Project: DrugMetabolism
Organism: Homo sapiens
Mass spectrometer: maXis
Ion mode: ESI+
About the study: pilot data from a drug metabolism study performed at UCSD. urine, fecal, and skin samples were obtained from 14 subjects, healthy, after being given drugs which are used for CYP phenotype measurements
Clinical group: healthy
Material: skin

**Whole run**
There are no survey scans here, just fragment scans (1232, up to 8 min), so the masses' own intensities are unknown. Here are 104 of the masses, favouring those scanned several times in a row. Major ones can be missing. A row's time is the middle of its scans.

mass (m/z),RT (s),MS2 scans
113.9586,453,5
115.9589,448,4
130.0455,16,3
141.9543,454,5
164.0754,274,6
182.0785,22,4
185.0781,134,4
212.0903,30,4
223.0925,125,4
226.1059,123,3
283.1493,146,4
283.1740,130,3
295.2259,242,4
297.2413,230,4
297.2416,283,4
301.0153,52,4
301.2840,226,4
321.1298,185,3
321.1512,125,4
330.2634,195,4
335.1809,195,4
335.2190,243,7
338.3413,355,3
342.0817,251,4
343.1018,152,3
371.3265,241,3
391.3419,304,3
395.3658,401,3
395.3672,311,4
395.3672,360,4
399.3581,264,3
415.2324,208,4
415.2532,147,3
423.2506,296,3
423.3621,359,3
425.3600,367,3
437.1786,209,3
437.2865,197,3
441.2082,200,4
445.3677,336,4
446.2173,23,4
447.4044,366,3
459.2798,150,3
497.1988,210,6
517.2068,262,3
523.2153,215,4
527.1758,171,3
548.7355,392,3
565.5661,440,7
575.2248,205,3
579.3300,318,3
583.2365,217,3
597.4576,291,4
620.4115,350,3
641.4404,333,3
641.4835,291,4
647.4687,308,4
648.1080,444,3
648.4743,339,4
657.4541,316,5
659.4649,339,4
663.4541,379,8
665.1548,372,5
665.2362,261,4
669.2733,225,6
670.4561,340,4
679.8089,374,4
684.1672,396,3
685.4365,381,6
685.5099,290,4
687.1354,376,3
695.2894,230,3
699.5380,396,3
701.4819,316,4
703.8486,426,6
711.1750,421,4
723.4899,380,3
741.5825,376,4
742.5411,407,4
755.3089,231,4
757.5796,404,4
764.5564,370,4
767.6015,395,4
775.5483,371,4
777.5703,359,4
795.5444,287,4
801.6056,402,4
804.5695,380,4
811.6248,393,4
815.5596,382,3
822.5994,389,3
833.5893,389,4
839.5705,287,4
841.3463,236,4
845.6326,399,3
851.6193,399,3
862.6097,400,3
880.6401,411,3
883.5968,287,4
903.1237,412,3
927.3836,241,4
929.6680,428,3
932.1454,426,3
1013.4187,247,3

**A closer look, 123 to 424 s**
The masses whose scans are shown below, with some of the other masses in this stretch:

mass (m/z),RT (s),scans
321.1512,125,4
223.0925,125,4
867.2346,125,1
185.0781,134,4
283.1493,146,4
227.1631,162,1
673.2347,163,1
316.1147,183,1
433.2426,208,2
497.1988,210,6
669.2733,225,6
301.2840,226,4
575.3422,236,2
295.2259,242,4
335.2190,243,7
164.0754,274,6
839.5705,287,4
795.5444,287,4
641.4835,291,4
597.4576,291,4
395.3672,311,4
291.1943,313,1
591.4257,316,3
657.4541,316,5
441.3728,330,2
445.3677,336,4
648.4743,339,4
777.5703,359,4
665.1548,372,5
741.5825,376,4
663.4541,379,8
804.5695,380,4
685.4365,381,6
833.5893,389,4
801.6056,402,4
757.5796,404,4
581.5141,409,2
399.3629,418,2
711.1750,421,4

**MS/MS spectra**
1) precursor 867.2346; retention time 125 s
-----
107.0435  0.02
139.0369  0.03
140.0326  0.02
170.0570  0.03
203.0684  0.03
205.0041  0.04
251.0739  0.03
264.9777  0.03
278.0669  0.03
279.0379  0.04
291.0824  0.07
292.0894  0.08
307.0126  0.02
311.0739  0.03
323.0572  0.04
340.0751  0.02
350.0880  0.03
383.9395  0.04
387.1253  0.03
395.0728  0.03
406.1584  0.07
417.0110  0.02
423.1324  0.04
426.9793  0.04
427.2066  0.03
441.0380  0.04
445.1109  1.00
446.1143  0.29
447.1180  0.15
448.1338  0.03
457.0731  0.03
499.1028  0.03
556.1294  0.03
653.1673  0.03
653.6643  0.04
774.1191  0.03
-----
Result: The ion is C40H44NaO20+. Confidence 0.92. Class: Flavonoids.

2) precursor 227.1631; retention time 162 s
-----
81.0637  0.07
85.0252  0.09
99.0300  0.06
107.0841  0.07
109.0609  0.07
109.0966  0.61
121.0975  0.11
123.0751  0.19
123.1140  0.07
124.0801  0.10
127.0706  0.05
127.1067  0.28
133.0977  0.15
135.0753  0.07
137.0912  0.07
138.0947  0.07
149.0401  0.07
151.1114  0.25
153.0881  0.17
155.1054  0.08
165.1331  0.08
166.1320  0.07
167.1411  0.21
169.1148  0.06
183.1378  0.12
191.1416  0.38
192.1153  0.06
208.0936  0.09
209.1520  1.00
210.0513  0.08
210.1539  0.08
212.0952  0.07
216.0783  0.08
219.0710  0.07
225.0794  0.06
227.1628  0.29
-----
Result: C13H23O3+; most likely C13H22O3 as [M+H]+. No structure assigned. Confidence 0.91.
Peak formulas, by exact mass: 227.1628 = C13H23O3+ precursor | 209.1520 = C13H21O2+ loss of H2O | 191.1416 = C13H19O+ loss of 2 H2O | 183.1378 = C11H19O2+ loss of C2H4O | 167.1411 = C11H19O+ loss of C2H4O2 | 155.1054 = C9H15O2+ loss of C4H8O | 151.1114 = C10H15O+ loss of C3H8O2 | 107.0841 = C8H11+

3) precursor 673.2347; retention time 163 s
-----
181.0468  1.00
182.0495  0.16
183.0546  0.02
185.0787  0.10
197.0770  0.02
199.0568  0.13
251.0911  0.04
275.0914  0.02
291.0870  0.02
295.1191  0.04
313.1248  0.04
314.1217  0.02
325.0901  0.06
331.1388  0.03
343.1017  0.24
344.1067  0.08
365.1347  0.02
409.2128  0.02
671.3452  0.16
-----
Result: C30H41O17+; most likely C30H40O17 as [M+H]+. No structure assigned. Confidence 0.96. Class: Tannins.
Peak formulas, by exact mass: 343.1017 = C15H19O9+ | 325.0901 = C15H17O8+ | 185.0787 = C9H13O4+ | 181.0468 = C9H9O4+

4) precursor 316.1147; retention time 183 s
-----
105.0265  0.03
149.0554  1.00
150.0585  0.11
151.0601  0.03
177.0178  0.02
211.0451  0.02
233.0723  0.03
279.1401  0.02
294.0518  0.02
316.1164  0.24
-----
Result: The ion is C15H19NNaO5+. Confidence 0.91. Class: Benzene and substituted derivatives. Another ion of the same compound would help confirm this.
Peak formulas, by exact mass: 316.1164 = C15H19NNaO5+ precursor | 149.0554 = C7H10NaO2+

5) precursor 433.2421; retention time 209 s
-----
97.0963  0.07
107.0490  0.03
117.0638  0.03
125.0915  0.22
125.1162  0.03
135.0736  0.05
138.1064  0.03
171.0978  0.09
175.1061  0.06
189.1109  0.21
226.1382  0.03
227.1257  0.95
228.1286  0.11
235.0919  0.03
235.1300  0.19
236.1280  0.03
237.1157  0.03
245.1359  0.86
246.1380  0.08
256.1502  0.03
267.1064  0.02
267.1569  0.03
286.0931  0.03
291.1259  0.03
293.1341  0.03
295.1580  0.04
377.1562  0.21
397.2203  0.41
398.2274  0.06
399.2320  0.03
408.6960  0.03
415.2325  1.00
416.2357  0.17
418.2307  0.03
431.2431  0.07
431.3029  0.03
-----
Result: Tentative composition C21H37O9+.
Peak formulas, by exact mass: 415.2325 = C21H35O8+ loss of H2O | 397.2203 = C21H33O7+ loss of 2 H2O | 245.1359 = C12H21O5+ | 235.1300 = C14H19O3+ | 227.1257 = C12H19O4+ | 189.1109 = C9H17O4+

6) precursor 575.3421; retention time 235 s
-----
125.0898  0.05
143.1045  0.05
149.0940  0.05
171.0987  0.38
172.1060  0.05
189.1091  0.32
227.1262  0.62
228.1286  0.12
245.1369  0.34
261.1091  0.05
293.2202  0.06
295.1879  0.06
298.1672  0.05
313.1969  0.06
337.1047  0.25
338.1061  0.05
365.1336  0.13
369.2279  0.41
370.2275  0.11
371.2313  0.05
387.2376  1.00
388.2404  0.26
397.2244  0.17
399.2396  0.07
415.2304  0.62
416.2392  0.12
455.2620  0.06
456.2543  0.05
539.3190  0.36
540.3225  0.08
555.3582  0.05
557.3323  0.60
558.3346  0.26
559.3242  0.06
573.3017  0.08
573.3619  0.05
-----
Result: C29H51O11+; most likely C29H50O11 as [M+H]+. No structure assigned. Confidence 0.93. Class: Glycerolipids.
Peak formulas, by exact mass: 557.3323 = C29H49O10+ loss of H2O | 539.3190 = C29H47O9+ loss of 2 H2O | 455.2620 = C24H39O8+ | 415.2304 = C21H35O8+ | 399.2396 = C21H35O7+ | 397.2244 = C21H33O7+ | 387.2376 = C20H35O7+ | 369.2279 = C20H33O6+ | 295.1879 = C17H27O4+ | 261.1091 = C15H17O4+ | 245.1369 = C12H21O5+ | 227.1262 = C12H19O4+ | 149.0940 = C10H13O+ | 143.1045 = C8H15O2+

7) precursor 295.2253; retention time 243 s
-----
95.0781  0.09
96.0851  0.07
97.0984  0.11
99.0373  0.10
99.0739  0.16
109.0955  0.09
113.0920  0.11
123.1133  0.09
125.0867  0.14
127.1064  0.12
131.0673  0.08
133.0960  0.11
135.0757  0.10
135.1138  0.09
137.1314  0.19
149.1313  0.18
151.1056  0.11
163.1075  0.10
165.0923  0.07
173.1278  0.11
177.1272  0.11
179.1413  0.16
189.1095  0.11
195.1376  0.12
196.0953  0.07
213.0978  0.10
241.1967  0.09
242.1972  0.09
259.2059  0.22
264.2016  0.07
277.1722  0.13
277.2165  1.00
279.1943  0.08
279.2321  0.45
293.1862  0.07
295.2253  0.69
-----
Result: The ion is C18H31O3+. Confidence 0.97.
Peak formulas, by exact mass: 295.2253 = C18H31O3+ precursor | 279.1943 = C17H27O3+ loss of CH4 | 277.2165 = C18H29O2+ loss of H2O | 259.2059 = C18H27O+ loss of 2 H2O | 195.1376 = C12H19O2+ | 179.1413 = C12H19O+ | 177.1272 = C12H17O+ | 149.1313 = C11H17+ | 137.1314 = C10H17+

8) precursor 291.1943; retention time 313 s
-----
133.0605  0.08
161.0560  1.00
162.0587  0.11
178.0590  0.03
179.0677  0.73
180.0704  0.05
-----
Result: Octinoxate, C18H26O3, [M+H]+, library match (level 2). SMILES CCCCC(CC)COC(=O)C=Cc1ccc(OC)cc1. Class: Cinnamic acids and derivatives.
Peak formulas, by exact mass: 179.0677 = C10H11O3+ (*OC(=O)C=Cc1ccc(OC)cc1)

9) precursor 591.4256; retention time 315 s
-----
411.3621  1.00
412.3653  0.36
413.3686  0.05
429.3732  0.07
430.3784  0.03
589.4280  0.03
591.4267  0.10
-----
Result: C35H59O7+; most likely C35H58O7 as [M+H]+. No structure assigned. Confidence 0.95.
Peak formulas, by exact mass: 591.4267 = C35H59O7+ precursor | 429.3732 = C29H49O2+ | 411.3621 = C29H47O+
Chance of each structure for C35H58O7 [M+H]+: CCC(CCC(C)C1CCC2C3C(=O)C=C4CC(OC5OC(CO)C(O)C(O)C5O)CCC4(C)C3CCC12C)C(C)C 47% | other 53%

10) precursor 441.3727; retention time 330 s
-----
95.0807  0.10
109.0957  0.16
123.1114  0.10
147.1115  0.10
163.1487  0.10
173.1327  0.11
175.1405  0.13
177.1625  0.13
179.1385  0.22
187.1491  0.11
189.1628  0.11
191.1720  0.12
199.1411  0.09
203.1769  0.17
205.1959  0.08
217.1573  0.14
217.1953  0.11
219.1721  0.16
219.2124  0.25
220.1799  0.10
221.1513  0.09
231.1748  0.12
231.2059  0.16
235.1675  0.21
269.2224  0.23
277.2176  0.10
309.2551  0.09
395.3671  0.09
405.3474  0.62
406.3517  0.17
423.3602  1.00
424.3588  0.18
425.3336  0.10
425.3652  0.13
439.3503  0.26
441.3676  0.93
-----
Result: The ion is C30H49O2+. Confidence 0.97.
Peak formulas, by exact mass: 441.3676 = C30H49O2+ precursor | 423.3602 = C30H47O+ loss of H2O | 405.3474 = C30H45+ loss of 2 H2O | 395.3671 = C29H47+ loss of CH2O2 | 309.2551 = C23H33+ | 277.2176 = C18H29O2+ | 269.2224 = C20H29+ | 235.1675 = C15H23O2+ | 231.1748 = C16H23O+ | 221.1513 = C14H21O2+ | 219.1721 = C15H23O+ | 217.1953 = C16H25+ | 217.1573 = C15H21O+ | 205.1959 = C15H25+ | 203.1769 = C15H23+ | 189.1628 = C14H21+ | 187.1491 = C14H19+ | 177.1625 = C13H21+ | 173.1327 = C13H17+ | 163.1487 = C12H19+

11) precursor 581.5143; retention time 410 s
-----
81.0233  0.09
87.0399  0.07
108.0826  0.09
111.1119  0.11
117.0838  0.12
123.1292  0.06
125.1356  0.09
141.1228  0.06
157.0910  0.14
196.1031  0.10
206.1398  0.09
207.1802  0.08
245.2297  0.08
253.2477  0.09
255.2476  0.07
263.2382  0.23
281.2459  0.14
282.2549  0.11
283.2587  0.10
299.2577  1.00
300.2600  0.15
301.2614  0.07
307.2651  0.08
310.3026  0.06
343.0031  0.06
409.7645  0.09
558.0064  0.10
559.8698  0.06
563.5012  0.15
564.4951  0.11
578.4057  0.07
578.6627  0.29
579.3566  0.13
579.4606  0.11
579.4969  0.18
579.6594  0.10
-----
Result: Tentative composition C36H69O5+. Confidence 0.83.
Peak formulas, by exact mass: 563.5012 = C36H67O4+ loss of H2O | 307.2651 = C20H35O2+ | 299.2577 = C18H35O3+ | 281.2459 = C18H33O2+ | 263.2382 = C18H31O+

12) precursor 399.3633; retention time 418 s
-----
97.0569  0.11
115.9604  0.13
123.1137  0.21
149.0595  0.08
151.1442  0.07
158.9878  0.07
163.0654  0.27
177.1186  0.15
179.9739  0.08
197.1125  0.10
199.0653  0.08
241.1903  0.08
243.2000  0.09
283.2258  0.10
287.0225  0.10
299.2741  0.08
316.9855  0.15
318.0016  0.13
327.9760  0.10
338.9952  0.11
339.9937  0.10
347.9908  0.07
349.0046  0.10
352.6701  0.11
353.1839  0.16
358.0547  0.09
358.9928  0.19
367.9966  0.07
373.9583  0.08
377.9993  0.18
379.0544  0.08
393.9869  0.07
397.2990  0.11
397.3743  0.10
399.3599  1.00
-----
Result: Tentative composition C28H47O+. This scan alone may not settle the call.

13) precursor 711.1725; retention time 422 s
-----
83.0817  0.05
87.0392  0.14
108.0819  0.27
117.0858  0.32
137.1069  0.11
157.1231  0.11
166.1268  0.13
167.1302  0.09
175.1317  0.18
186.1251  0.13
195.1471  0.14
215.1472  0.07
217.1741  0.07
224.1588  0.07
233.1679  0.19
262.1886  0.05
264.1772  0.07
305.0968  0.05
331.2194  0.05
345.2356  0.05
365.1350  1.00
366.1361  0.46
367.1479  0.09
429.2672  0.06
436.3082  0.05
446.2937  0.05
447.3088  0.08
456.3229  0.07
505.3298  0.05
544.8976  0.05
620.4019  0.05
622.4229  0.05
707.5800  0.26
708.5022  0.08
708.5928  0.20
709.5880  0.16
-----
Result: Low-mass fragments fit 157.1231 C9H17O2+, 137.1069 C8H13N2+, 108.0819 C7H10N+. Formula: undetermined. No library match.

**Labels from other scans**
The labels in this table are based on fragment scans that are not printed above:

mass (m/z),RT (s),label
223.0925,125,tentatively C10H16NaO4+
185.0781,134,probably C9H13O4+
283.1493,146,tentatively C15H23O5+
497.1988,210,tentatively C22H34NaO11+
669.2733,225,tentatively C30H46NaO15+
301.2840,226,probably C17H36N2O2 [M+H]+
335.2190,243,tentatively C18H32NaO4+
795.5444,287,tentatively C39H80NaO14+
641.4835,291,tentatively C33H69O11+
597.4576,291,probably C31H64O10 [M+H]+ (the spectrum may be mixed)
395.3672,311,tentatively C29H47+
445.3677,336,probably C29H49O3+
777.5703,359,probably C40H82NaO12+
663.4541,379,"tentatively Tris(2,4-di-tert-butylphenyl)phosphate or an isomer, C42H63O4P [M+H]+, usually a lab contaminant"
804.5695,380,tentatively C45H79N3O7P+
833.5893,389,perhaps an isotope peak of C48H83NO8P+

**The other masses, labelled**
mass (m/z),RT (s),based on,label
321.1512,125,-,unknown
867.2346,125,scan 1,C40H44NaO20+
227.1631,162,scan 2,probably C13H22O3 [M+H]+
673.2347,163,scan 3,probably C30H40O17 [M+H]+
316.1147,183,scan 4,probably C15H19NNaO5+
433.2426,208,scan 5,tentatively C21H37O9+
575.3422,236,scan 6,probably C29H50O11 [M+H]+
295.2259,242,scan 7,C18H31O3+
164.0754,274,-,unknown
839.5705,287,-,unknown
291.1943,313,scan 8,"putatively Octinoxate, C18H26O3 [M+H]+, usually a lab contaminant"
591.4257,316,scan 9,probably C35H58O7 [M+H]+
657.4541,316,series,"probably a PEG-type polymer or detergent, one of a series with steps of C2H4O"
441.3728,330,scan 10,C30H49O2+
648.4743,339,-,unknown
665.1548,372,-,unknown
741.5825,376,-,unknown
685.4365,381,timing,"probably [M+Na]+ of the molecule that gives 663.4541 (tentatively Tris(2,4-di-tert-butylphenyl)phosphate or an isomer), usually a lab contaminant"
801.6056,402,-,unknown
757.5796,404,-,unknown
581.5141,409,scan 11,tentatively C36H69O5+
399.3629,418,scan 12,tentatively C28H47O+
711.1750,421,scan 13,unknown

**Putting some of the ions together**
- At 379 s, 2 masses probably come from one molecule, tentatively Tris(2,4-di-tert-butylphenyl)phosphate or an isomer (C42H63O4P), usually a lab contaminant: 663.4541 [M+H]+ and 685.4365 [M+Na]+.